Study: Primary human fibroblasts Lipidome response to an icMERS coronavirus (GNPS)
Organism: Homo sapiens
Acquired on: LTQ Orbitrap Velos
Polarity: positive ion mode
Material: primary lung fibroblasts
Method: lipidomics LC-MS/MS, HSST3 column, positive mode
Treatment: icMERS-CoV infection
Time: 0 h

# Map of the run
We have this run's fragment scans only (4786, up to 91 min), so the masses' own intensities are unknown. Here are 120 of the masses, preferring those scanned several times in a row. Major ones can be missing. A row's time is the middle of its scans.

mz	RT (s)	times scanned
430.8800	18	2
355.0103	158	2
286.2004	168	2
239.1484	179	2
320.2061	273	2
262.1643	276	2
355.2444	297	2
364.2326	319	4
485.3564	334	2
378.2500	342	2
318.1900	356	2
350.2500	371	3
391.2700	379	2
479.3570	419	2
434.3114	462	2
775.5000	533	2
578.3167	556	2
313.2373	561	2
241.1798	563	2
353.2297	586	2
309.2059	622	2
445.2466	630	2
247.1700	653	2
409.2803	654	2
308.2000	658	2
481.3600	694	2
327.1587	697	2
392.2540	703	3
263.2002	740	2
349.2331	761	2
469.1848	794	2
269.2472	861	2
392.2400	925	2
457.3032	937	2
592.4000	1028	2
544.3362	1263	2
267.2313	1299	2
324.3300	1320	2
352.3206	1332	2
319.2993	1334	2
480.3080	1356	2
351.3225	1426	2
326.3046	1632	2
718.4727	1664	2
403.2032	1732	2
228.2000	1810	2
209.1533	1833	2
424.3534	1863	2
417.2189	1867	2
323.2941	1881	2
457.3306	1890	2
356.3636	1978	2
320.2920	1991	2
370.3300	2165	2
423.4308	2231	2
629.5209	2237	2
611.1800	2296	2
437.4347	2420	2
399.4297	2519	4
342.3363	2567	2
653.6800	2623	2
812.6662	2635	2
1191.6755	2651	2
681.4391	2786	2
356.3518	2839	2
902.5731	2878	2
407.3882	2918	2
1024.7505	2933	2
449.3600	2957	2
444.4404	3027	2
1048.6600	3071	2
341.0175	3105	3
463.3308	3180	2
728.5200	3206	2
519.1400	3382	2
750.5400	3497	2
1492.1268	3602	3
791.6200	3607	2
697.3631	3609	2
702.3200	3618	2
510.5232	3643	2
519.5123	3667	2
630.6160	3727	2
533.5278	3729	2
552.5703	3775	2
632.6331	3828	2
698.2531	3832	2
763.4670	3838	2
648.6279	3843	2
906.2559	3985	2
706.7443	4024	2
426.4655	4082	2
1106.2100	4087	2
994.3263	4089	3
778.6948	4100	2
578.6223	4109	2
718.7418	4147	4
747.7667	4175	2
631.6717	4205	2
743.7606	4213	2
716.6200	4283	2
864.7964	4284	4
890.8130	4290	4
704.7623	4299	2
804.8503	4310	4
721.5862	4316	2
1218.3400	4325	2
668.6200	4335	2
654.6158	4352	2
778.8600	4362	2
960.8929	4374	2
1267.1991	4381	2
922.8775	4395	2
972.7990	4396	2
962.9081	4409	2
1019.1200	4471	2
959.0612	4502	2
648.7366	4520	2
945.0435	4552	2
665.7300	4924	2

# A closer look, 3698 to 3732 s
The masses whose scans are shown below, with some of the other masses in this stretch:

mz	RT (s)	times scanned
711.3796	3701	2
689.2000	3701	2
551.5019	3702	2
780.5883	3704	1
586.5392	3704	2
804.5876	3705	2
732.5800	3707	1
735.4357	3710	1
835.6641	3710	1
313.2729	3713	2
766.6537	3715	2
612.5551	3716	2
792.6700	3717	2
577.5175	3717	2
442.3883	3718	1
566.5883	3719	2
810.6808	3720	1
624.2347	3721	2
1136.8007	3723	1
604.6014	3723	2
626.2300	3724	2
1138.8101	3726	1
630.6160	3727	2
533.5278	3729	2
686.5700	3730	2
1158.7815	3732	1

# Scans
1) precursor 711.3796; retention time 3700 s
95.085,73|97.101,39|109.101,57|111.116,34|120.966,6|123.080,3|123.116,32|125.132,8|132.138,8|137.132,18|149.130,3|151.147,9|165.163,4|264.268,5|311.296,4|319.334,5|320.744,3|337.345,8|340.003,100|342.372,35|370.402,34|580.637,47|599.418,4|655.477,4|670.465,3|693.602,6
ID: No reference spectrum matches. No confident formula. By mass alone: 132.138 C7H18NO+, 125.132 C9H17+, 123.116 C9H15+, 111.116 C8H15+, 109.101 C8H13+, 97.101 C7H13+, 95.085 C7H11+.

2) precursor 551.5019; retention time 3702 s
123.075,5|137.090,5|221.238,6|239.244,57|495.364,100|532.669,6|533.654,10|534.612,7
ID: Composition C35H67O4+; not identified further. This scan alone may not settle the call.

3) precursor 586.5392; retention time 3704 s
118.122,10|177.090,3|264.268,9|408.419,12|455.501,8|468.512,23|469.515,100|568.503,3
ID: Tentative composition C35H72NO5+. This scan alone may not settle the call.

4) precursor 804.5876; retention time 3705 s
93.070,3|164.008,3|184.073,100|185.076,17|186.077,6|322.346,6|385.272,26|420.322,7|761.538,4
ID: Composition C47H83NO7P+; not identified further. (p = 0.98). Class: Glycerophospholipids.
Assigned peaks:
184.073: C5H15NO4P+
322.346: C22H44N+

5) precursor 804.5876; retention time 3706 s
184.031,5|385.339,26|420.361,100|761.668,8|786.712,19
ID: Composition C47H83NO7P+; not identified further. (p = 0.97) Class: Glycerophospholipids. This scan alone may not settle the call.

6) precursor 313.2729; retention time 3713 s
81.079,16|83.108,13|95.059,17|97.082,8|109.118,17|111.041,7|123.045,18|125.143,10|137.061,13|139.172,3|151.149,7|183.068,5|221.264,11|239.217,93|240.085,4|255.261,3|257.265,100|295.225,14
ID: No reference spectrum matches. No confident formula. By mass alone: 151.149 C11H19+.

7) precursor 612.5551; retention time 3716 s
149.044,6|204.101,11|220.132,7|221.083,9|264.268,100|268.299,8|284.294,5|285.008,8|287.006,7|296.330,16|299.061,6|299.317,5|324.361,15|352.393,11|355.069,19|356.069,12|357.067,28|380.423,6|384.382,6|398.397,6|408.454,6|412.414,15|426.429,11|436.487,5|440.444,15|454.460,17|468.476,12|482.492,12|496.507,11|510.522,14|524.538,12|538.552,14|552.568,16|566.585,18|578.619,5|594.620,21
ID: Tentative composition C37H74NO5+. (p = 0.85).
Assigned peaks:
149.044: C5H9O5+
220.132: C13H18NO2+
264.268: C18H34N+
268.299: C18H38N+
284.294: C18H38NO+
296.330: C20H42N+
324.361: C22H46N+
352.393: C24H50N+
380.423: C26H54N+
384.382: C24H50NO2+
398.397: C25H52NO2+
408.454: C28H58N+
412.414: C26H54NO2+
426.429: C27H56NO2+ (loss of C10H18O3)
436.487: C30H62N+ (loss of C7H12O5)
440.444: C28H58NO2+ (loss of C9H16O3)
454.460: C29H60NO2+ (loss of C8H14O3)
468.476: C30H62NO2+ (loss of C7H12O3)
482.492: C31H64NO2+ (loss of C6H10O3)
496.507: C32H66NO2+ (loss of C5H8O3)
510.522: C33H68NO2+ (loss of C4H6O3)
524.538: C34H70NO2+ (loss of C3H4O3)
538.552: C35H72NO2+ (loss of C2H2O3)

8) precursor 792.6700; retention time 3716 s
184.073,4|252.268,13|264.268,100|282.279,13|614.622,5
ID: C48H90NO7+; most likely C48H91NO8 as [M+H-H2O]+. No structure assigned. (p = 0.99). Class: Sphingolipids.
Assigned peaks:
252.268: C17H34N+
264.268: C18H34N+
282.279: C18H36NO+
614.622: C42H80NO+ (loss of C6H10O6)

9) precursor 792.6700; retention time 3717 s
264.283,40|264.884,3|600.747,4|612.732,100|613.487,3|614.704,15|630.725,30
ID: Composition C48H90NO7+; not identified further. This scan alone may not settle the call. Some main peaks are unassigned, so the spectrum may be mixed.

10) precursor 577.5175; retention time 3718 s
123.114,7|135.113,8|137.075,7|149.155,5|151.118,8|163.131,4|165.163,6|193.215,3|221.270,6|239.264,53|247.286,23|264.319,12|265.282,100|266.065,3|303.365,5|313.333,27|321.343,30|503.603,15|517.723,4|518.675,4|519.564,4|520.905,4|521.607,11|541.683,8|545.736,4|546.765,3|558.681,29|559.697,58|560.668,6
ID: Composition C37H69O4+; not identified further. This scan alone may not settle the call.

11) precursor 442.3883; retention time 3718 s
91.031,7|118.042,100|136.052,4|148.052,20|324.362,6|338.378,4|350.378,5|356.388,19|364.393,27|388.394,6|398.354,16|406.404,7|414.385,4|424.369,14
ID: Tentative composition C26H52NO4+. (p = 0.61).
Assigned peaks:
324.362: C22H46N+ (loss of C4H6O4)
338.378: C23H48N+ (loss of C3H4O4)
350.378: C24H48N+ (loss of C2H4O4)
356.388: C23H50NO+ (loss of C3H2O3)
364.393: C25H50N+ (loss of CH2O4)

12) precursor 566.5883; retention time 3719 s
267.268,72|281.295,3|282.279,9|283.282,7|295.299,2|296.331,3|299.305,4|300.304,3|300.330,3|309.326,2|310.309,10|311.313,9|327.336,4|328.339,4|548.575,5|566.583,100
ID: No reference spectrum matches. Ranked ion formulas (unconfirmed): C37H76NO2+ 0.69. If right, neutral C37H75NO2, [M+H]+. Under C37H76NO2+: fragment formulas: 548.575 C37H74NO+, 310.309 C20H40NO+, 282.279 C18H36NO+, 267.268 C18H35O+.

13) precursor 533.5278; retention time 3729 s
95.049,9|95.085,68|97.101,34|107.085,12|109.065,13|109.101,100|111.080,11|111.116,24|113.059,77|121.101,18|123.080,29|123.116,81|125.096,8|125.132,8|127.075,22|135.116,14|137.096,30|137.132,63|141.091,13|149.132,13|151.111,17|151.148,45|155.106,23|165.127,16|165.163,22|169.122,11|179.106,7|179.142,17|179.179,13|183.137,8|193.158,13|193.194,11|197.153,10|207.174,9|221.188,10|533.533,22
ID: C36H69O2+; most likely C36H68O2 as [M+H]+. No structure assigned. (p = 0.89).
Assigned peaks:
95.049: C6H7O+
95.085: C7H11+
97.101: C7H13+
107.085: C8H11+
109.065: C7H9O+
109.101: C8H13+
111.080: C7H11O+
111.116: C8H15+
113.059: C6H9O2+
121.101: C9H13+
123.080: C8H11O+
123.116: C9H15+
125.096: C8H13O+
125.132: C9H17+
127.075: C7H11O2+
135.116: C10H15+
137.096: C9H13O+
137.132: C10H17+
141.091: C8H13O2+
149.132: C11H17+
151.111: C10H15O+
151.148: C11H19+
155.106: C9H15O2+
165.127: C11H17O+
165.163: C12H21+
169.122: C10H17O2+
179.142: C12H19O+
179.179: C13H23+
183.137: C11H19O2+
193.158: C13H21O+
193.194: C14H25+
197.153: C12H21O2+
207.174: C14H23O+
221.188: C15H25O+
533.533: precursor

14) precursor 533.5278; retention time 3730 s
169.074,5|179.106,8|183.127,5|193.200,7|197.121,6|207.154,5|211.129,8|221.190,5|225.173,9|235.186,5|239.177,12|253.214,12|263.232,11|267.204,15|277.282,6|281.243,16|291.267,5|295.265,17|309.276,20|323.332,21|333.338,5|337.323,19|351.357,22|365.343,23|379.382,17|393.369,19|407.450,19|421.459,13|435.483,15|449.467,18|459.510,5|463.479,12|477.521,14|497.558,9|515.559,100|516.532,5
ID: Composition C36H69O2+; not identified further. This scan alone may not settle the call. Some main peaks are unassigned, so the spectrum may be mixed.

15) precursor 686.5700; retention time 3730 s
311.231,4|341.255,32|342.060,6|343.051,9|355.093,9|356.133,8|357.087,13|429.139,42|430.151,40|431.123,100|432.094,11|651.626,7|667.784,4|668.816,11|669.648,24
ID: Composition C43H76NO5+; not identified further. This scan alone may not settle the call. Some main peaks are unassigned, so the spectrum may be mixed.

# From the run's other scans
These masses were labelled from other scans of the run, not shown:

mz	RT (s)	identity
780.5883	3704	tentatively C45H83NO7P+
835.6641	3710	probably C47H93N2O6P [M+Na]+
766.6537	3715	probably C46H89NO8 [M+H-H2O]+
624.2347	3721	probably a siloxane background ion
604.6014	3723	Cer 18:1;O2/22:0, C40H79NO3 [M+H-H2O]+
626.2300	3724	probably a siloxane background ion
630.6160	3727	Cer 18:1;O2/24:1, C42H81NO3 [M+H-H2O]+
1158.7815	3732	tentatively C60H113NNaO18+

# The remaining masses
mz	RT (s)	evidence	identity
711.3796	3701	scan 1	not assigned
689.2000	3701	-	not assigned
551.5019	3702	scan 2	probably C35H67O4+
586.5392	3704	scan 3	tentatively C35H72NO5+
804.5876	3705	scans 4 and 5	C47H83NO7P+
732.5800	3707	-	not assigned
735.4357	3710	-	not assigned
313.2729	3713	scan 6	not assigned
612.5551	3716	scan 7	tentatively C37H74NO5+
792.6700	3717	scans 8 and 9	probably C48H91NO8 [M+H-H2O]+
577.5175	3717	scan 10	probably C37H69O4+
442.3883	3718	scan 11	tentatively C26H52NO4+
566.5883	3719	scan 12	not assigned
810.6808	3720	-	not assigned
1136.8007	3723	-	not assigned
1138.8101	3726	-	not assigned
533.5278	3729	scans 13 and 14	probably C36H68O2 [M+H]+
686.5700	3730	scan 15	probably C43H76NO5+ (the spectrum may be mixed)